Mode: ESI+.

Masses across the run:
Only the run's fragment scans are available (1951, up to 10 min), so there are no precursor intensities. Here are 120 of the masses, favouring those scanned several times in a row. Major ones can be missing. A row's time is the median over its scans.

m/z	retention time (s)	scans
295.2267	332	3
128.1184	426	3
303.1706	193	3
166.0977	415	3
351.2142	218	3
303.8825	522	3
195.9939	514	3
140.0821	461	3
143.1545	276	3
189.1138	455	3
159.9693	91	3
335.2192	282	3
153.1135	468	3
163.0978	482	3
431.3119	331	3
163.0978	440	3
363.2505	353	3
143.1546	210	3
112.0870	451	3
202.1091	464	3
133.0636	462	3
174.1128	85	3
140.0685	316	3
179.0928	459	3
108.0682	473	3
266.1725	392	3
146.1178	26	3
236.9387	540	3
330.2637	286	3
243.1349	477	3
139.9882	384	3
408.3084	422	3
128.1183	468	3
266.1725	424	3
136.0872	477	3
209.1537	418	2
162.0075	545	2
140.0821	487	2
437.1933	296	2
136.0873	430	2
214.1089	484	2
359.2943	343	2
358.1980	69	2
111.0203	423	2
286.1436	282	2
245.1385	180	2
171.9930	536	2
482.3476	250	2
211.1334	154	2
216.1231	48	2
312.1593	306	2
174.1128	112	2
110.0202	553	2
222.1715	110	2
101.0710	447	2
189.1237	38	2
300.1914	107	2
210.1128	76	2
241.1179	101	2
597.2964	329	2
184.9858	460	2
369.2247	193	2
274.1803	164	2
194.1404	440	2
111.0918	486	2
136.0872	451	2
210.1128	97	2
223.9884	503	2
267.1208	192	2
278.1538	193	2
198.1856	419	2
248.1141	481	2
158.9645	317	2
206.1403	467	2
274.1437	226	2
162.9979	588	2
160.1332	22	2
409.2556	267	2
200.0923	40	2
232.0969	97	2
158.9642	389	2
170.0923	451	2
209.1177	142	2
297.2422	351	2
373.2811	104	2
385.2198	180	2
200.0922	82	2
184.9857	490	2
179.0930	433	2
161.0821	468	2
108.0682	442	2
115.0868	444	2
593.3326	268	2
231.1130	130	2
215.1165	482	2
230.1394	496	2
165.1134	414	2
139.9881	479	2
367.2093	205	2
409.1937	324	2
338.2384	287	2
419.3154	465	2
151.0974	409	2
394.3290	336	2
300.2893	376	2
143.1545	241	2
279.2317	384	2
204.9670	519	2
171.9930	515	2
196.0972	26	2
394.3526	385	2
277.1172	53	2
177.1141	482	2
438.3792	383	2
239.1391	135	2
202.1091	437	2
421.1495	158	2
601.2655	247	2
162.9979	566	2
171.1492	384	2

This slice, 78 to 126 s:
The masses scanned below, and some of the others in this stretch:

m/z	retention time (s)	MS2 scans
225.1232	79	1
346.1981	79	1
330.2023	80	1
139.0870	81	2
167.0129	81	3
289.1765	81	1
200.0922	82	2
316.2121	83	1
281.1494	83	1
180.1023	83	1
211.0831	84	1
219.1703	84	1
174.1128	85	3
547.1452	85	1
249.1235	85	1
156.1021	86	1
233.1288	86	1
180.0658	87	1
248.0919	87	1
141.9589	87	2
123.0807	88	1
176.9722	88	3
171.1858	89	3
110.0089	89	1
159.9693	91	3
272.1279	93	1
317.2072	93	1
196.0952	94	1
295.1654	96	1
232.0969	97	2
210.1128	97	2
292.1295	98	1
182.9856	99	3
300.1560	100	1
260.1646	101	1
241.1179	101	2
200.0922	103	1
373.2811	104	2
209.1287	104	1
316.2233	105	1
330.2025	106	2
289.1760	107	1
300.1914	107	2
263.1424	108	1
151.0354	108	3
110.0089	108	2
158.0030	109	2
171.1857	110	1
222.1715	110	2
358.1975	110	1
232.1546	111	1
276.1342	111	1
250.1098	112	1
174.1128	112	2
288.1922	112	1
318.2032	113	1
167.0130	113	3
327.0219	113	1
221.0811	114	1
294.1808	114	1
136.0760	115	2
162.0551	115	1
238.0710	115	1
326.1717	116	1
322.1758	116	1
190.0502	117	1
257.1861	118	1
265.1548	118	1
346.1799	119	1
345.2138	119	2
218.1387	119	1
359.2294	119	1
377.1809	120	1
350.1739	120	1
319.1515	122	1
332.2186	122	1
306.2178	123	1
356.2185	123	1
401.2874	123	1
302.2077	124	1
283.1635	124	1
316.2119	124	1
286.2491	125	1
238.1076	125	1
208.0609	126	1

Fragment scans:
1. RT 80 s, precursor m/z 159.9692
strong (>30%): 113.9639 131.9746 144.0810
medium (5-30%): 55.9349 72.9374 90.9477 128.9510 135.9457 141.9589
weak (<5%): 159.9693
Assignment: Likely inorganic or metal-containing ion.

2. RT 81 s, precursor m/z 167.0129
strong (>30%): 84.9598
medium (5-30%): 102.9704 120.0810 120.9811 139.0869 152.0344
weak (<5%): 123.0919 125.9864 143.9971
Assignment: Probably not a sample metabolite as such: calcium adduct ion, CaC5H7N2O2+.

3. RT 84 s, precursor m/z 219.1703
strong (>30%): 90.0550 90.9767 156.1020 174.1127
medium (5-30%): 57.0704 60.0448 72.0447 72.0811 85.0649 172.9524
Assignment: Composition C10H23N2O3+; not identified further.
Peak formulas, by exact mass:
- 57.0704 C4H9+ (C6H14N2O3 lost)
- 60.0448 C2H6NO+ (C8H17NO2 lost)
- 72.0447 C3H6NO+ (C7H17NO2 lost)
- 72.0811 C4H10N+ (C6H13NO3 lost)
- 85.0649 C5H9O+ (C5H14N2O2 lost)
- 90.0550 C3H8NO2+ (C7H15NO lost)
- 156.1020 C8H14NO2+
- 174.1127 C8H16NO3+ (C2H7N lost)

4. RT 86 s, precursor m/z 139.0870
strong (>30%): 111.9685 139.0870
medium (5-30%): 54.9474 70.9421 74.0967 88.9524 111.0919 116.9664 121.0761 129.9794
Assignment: Best ion formula, uncertain: C7H11N2O+. This scan alone may not settle the call.

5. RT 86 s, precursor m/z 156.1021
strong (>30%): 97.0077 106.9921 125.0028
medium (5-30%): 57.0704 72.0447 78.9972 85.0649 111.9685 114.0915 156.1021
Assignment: Composition C8H14NO2+; not identified further. Another ion of the same compound would help confirm this. Some main peaks are unassigned, so the spectrum may be mixed.

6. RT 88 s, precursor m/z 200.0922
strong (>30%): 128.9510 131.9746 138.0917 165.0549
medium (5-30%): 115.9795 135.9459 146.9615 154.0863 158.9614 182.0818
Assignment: Best ion formula, uncertain: C9H14NO4+. This scan alone may not settle the call. Some main peaks are unassigned, so the spectrum may be mixed.

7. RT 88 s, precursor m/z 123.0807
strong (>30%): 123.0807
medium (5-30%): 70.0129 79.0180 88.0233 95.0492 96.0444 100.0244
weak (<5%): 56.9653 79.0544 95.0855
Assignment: C8H11O+; most likely C8H10O as [M+H]+. No structure assigned.

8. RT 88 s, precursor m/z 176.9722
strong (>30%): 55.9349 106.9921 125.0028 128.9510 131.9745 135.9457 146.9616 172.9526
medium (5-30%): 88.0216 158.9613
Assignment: Likely inorganic or metal-containing ion.

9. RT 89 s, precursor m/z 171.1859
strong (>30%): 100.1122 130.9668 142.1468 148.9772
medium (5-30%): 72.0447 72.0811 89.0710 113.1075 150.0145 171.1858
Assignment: C10H23N2+; most likely C10H22N2 as [M+H]+. No structure assigned. Some main peaks are unassigned, so the spectrum may be mixed.

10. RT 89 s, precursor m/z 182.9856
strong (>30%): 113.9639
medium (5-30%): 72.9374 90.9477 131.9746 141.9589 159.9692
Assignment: Likely inorganic or metal-containing ion.

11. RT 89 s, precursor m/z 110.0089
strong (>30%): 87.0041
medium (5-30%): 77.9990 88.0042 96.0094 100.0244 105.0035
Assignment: Probably not a sample metabolite as such: magnesium adduct ion, MgC3H4NO2+.

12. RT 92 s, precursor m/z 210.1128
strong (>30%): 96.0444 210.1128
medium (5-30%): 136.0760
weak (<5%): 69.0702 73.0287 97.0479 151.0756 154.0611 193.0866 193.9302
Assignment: Best ion formula, uncertain: C11H16NO3+.
Structure candidates for C11H15NO3 [M+H]+, most likely first:
- 6-(4-oxo-1-pyridinyl)hexanoic acid, O=C(O)CCCCCn1ccc(=O)cc1, p=0.11
- 2-(3-hydroxypyridin-1-ium-1-yl)-4-methylpentanoate, CC(C)CC(C(=O)[O-])[n+]1cccc(O)c1, p=0.09
- something else, p=0.80
Peak formulas, by exact mass:
- 69.0702 C5H9+ (C6H7NO3 lost)
- 73.0287 C3H5O2+ (C8H11NO lost)
- 96.0444 C5H6NO+ (C6H10O2 lost)
- 136.0760 C8H10NO+ (C3H6O2 lost)
- 151.0756 C9H11O2+ (C2H5NO lost)
- 193.0866 C11H13O3+ (NH3 lost)
- 210.1128 C11H16NO3+ (precursor)

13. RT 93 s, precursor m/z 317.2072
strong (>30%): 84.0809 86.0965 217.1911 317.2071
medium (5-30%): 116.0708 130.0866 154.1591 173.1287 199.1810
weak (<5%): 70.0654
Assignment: C15H29N2O5+; most likely C15H28N2O5 as [M+H]+. No structure assigned.
Peak formulas, by exact mass:
- 70.0654 C4H8N+
- 84.0809 C5H10N+
- 86.0965 C5H12N+
- 116.0708 C5H10NO2+
- 130.0866 C6H12NO2+ (C9H17NO3 lost)
- 154.1591 C10H20N+ (C5H9NO5 lost)
- 173.1287 C8H17N2O2+ (C7H12O3 lost)
- 199.1810 C11H23N2O+ (C4H6O4 lost)
- 217.1911 C11H25N2O2+ (C4H4O3 lost)
- 317.2071 C15H29N2O5+ (precursor)

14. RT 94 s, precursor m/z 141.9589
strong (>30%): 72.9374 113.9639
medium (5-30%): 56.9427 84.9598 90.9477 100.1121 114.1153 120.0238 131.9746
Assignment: Likely inorganic or metal-containing ion.

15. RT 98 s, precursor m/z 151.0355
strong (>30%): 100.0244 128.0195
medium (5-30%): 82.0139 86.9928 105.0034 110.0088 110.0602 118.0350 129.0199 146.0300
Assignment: Probably not a sample metabolite as such: magnesium adduct ion, MgC5H7N2O2+. This scan alone may not settle the call.

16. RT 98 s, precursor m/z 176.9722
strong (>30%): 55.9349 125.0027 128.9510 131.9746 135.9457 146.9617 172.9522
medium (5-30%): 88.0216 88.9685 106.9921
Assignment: Likely inorganic or metal-containing ion.

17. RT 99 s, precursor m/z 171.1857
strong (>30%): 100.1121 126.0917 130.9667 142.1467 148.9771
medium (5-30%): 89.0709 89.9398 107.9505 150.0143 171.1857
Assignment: C10H23N2+; most likely C10H22N2 as [M+H]+. No structure assigned. Some main peaks are unassigned, so the spectrum may be mixed.

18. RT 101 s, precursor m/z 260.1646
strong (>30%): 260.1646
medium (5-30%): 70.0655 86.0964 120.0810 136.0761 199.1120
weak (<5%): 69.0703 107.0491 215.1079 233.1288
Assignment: Composition C16H22NO2+; not identified further.
Peak formulas, by exact mass:
- 69.0703 C5H9+ (C11H13NO2 lost)
- 70.0655 C4H8N+ (C12H14O2 lost)
- 86.0964 C5H12N+ (C11H10O2 lost)
- 107.0491 C7H7O+ (C9H15NO lost)
- 120.0810 C8H10N+ (C8H12O2 lost)
- 136.0761 C8H10NO+ (C8H12O lost)
- 199.1120 C14H15O+ (C2H7NO lost)
- 260.1646 C16H22NO2+ (precursor)

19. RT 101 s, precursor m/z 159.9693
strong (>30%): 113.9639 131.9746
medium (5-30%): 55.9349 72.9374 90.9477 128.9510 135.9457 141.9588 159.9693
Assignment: Likely inorganic or metal-containing ion.

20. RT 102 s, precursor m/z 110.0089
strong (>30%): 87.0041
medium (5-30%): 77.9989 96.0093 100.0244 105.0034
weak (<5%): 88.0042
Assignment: Probably not a sample metabolite as such: magnesium adduct ion, MgC3H4NO2+.

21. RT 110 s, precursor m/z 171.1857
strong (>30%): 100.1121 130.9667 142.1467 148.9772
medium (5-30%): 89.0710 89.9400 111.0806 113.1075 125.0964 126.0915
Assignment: C10H23N2+; most likely C10H22N2 as [M+H]+. No structure assigned. Some main peaks are unassigned, so the spectrum may be mixed.

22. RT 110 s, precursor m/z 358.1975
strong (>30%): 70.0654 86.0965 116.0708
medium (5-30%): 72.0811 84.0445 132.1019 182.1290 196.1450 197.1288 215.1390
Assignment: Tentatively Glu-Ile-Pro, CCC(C)C(NC(=O)C(N)CCC(=O)O)C(=O)N1CCCC1C(=O)O or a related isomer (C16H27N3O6, [M+H]+). Class: Carboxylic acids and derivatives.
Structure candidates for C16H27N3O6 [M+H]+, most likely first:
- Glu-Ile-Pro, CCC(C)C(NC(=O)C(N)CCC(=O)O)C(=O)N1CCCC1C(=O)O, p=0.23
- Glu-Leu-Pro, CC(C)CC(NC(=O)C(N)CCC(=O)O)C(=O)N1CCCC1C(=O)O, p=0.11
- something else, p=0.66
Peak formulas, by exact mass:
- 70.0654 C4H8N+
- 72.0811 C4H10N+
- 84.0445 C4H6NO+
- 86.0965 C5H12N+
- 116.0708 C5H10NO2+
- 132.1019 C6H14NO2+
- 182.1290 C9H16N3O+ (C7H12O5 lost)
- 196.1450 C10H18N3O+ (C6H10O5 lost)
- 197.1288 C10H17N2O2+ (C6H11NO4 lost)
- 215.1390 C10H19N2O3+ (C6H9NO3 lost)

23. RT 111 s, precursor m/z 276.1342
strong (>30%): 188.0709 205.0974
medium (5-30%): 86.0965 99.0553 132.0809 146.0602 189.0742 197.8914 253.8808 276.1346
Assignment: Likely Alanyl-tryptophan, CC(N)C(=O)NC(Cc1c[nH]c2ccccc12)C(=O)O or a close isomer (C14H17N3O3, [M+H]+). Class: Carboxylic acids and derivatives.
Peak formulas, by exact mass:
- 86.0965 C5H12N+ (C9H6N2O3 lost)
- 99.0553 C4H7N2O+ (C10H11NO2 lost)
- 132.0809 C9H10N+ (C5H8N2O3 lost)
- 146.0602 C9H8NO+ (C5H10N2O2 lost)
- 188.0709 C11H10NO2+ (C3H8N2O lost)
- 205.0974 C11H13N2O2+ (C3H5NO lost)
- 276.1346 C14H18N3O3+ (precursor)

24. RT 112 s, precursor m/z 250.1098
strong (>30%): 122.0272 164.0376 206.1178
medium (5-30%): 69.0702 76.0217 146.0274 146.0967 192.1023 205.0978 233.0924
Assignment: C10H20NO4S+; most likely C10H19NO4S as [M+H]+. No structure assigned. Class: Carboxylic acids and derivatives.
Structure candidates for C10H19NO4S [M+H]+, most likely first:
- N-acetylfelinine*, CC(=O)NC(CSC(C)(C)CCO)C(=O)O, p=0.16
- CC(=O)NC(CSCCC(C)(C)O)C(=O)O, p=0.04
- something else, p=0.80
Peak formulas, by exact mass:
- 69.0702 C5H9+ (C5H11NO4S lost)
- 76.0217 C2H6NS+ (C8H14O4 lost)
- 122.0272 C3H8NO2S+ (C7H12O2 lost)
- 146.0274 C5H8NO2S+ (C5H12O2 lost)
- 146.0967 C10H12N+
- 164.0376 C5H10NO3S+ (C5H10O lost)

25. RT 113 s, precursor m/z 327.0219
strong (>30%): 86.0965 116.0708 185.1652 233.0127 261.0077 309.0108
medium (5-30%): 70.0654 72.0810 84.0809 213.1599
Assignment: [M+H]+ of C11H10N4O4S2, probably Hirudonucleodisulfide b, CSc1c(C(O)CO)sc2nc3[nH]c(=O)[nH]c(=O)c3nc12.

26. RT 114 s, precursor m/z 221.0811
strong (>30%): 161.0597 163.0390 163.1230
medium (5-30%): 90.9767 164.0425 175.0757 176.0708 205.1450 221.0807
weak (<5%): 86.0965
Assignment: Composition C12H13O4+; not identified further. Some main peaks are unassigned, so the spectrum may be mixed.

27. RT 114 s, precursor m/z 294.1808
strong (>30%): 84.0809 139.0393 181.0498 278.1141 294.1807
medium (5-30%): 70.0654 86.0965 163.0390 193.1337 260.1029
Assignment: Small ions: 139.0393 C7H7O3+, 86.0965 C5H12N+, 84.0809 C5H10N+, 70.0654 C4H8N+.

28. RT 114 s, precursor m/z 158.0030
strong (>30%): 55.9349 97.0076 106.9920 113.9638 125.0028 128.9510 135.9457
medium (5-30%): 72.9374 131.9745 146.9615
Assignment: Likely inorganic or metal-containing ion. This scan alone may not settle the call.

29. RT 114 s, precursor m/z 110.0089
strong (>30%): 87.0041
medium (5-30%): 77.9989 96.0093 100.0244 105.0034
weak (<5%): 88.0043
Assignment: Probably not a sample metabolite as such: magnesium adduct ion, MgC3H4NO2+.

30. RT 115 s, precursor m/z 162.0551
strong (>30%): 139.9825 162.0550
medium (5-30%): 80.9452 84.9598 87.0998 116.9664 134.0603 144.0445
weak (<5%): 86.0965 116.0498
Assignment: Probably not a sample metabolite as such: magnesium adduct ion, MgC3H12N3OS+.

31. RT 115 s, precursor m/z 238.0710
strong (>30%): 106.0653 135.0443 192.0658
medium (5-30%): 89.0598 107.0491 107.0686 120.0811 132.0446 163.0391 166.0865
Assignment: [M+H]+ of C11H11NO5; best candidate, uncertain: 3-[[carboxy(phenyl)methyl]amino]-3-oxopropanoic acid, O=C(O)CC(=O)NC(C(=O)O)c1ccccc1. Class: Carboxylic acids and derivatives.
Structure candidates for C11H11NO5 [M+H]+, most likely first:
- 3-[[carboxy(phenyl)methyl]amino]-3-oxopropanoic acid, O=C(O)CC(=O)NC(C(=O)O)c1ccccc1, p=0.69
- something else, p=0.31
Peak formulas, by exact mass:
- 106.0653 C7H8N+ (C4H4O5 lost)
- 107.0491 C7H7O+ (C4H5NO4 lost)
- 120.0811 C8H10N+ (C3H2O5 lost)
- 132.0446 C8H6NO+ (C3H6O4 lost)
- 135.0443 C8H7O2+ (C3H5NO3 lost)
- 163.0391 C9H7O3+ (C2H5NO2 lost)
- 166.0865 C9H12NO2+ (C2O3 lost)
- 192.0658 C10H10NO3+ (CH2O2 lost)

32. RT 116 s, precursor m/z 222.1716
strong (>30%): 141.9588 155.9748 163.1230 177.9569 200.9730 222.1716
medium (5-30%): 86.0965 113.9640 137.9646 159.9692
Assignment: Composition C11H20N5+; not identified further. This scan alone may not settle the call. Some main peaks are unassigned, so the spectrum may be mixed.

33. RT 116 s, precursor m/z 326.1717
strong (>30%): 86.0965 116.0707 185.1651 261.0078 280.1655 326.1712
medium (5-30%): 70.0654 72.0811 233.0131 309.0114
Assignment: C15H24N3O5+; most likely C15H23N3O5 as [M+H]+. No structure assigned.
Peak formulas, by exact mass:
- 70.0654 C4H8N+
- 72.0811 C4H10N+
- 86.0965 C5H12N+
- 116.0707 C5H10NO2+
- 185.1651 C10H21N2O+ (C5H3NO4 lost)
- 280.1655 C14H22N3O3+ (CH2O2 lost)
- 326.1712 C15H24N3O5+ (precursor)

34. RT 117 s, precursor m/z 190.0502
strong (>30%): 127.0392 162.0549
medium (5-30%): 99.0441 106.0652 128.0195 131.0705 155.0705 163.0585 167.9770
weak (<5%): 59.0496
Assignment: Best ion formula, uncertain: C10H8NO3+.
Structure candidates for C10H7NO3 [M+H]+, most likely first:
- Kynurenic acid, O=C(O)c1cc(=O)c2ccccc2[nH]1, p=0.36
- something else, p=0.64
Peak formulas, by exact mass:
- 106.0652 C7H8N+ (C3O3 lost)
- 162.0549 C9H8NO2+ (CO lost)

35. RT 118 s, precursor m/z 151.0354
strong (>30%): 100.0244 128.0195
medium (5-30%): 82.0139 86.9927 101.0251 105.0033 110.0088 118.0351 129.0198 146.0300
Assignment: Probably not a sample metabolite as such: magnesium adduct ion, MgC5H7N2O2+.

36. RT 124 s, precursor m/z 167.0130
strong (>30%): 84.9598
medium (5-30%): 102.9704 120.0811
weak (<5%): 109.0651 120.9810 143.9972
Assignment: Probably not a sample metabolite as such: calcium adduct ion, CaC5H7N2O2+.

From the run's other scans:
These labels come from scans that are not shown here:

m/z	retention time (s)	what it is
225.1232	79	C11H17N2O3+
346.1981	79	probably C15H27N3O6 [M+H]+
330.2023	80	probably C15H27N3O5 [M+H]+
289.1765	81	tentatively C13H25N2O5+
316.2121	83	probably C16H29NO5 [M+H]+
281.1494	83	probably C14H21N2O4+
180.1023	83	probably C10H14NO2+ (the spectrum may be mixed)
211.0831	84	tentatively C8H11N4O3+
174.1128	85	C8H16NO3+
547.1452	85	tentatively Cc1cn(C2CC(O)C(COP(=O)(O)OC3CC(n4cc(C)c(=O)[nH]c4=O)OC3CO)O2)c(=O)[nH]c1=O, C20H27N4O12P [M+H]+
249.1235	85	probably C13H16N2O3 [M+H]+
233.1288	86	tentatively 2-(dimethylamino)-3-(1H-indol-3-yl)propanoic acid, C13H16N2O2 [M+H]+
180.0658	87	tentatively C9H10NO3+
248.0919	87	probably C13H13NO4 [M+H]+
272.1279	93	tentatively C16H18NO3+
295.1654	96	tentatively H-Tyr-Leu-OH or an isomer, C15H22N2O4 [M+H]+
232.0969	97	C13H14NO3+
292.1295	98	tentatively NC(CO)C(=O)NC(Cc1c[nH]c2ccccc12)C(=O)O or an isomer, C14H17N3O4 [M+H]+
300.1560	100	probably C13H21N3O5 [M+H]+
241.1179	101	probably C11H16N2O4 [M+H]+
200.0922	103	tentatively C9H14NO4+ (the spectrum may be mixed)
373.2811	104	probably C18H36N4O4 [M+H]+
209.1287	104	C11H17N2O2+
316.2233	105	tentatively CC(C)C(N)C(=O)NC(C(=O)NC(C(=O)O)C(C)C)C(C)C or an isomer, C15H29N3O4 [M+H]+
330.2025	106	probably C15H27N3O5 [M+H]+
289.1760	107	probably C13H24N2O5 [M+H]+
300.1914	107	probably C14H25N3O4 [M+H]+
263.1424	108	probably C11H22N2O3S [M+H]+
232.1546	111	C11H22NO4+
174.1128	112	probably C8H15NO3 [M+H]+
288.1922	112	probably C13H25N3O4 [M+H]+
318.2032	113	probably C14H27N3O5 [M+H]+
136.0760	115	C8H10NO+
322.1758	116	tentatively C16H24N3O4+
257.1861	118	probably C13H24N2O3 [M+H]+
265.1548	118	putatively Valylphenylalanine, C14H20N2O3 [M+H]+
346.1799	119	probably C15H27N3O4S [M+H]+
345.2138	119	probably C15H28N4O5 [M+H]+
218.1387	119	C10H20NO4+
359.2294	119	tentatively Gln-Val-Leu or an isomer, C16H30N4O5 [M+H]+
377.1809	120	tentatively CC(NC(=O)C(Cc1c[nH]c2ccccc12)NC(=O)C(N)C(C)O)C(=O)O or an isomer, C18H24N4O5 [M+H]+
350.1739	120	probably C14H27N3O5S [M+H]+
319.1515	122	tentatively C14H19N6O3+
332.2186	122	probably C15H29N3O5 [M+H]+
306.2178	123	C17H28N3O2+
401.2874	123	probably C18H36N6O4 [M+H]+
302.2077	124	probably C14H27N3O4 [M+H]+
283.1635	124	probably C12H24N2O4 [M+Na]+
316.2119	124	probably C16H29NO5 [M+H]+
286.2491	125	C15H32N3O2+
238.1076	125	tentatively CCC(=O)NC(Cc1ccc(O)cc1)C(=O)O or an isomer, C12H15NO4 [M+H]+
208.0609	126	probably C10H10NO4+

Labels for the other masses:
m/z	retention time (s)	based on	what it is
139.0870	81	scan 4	tentatively C7H11N2O+
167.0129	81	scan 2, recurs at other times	probably a calcium adduct ion (perhaps background, or a peak's tail)
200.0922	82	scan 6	tentatively C9H14NO4+ (the spectrum may be mixed)
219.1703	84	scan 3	C10H23N2O3+
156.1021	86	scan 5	probably C8H14NO2+ (the spectrum may be mixed)
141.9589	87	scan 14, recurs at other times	probably an inorganic or metal-containing ion (perhaps background, or a peak's tail)
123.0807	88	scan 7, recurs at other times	probably C8H10O [M+H]+ (perhaps background, or a peak's tail)
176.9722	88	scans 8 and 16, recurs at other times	probably an inorganic or metal-containing ion (perhaps background, or a peak's tail)
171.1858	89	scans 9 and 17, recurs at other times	probably C10H22N2 [M+H]+ (the spectrum may be mixed) (perhaps background, or a peak's tail)
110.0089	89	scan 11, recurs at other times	probably a magnesium adduct ion (perhaps background, or a peak's tail)
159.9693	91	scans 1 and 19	probably an inorganic or metal-containing ion
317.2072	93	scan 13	probably C15H28N2O5 [M+H]+
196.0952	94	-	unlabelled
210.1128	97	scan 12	tentatively C11H16NO3+
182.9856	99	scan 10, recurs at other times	probably an inorganic or metal-containing ion (perhaps background, or a peak's tail)
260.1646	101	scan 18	C16H22NO2+
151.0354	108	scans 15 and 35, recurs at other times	probably a magnesium adduct ion (perhaps background, or a peak's tail)
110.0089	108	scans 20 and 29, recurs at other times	probably a magnesium adduct ion (perhaps background, or a peak's tail)
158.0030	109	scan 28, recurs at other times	probably an inorganic or metal-containing ion (perhaps background, or a peak's tail)
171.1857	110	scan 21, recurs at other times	probably C10H22N2 [M+H]+ (the spectrum may be mixed) (perhaps background, or a peak's tail)
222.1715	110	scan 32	probably C11H20N5+ (the spectrum may be mixed)
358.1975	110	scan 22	tentatively Glu-Ile-Pro or an isomer, C16H27N3O6 [M+H]+
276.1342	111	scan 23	likely Alanyl-tryptophan or an isomer, C14H17N3O3 [M+H]+
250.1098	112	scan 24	probably C10H19NO4S [M+H]+
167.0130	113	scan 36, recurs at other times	probably a calcium adduct ion (perhaps background, or a peak's tail)
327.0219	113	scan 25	likely Hirudonucleodisulfide b, C11H10N4O4S2 [M+H]+
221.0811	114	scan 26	probably C12H13O4+ (the spectrum may be mixed)
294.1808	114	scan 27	unlabelled
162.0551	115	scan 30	probably a magnesium adduct ion
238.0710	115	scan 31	tentatively 3-[[carboxy(phenyl)methyl]amino]-3-oxopropanoic acid, C11H11NO5 [M+H]+
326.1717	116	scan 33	probably C15H23N3O5 [M+H]+
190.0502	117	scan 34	tentatively C10H8NO3+
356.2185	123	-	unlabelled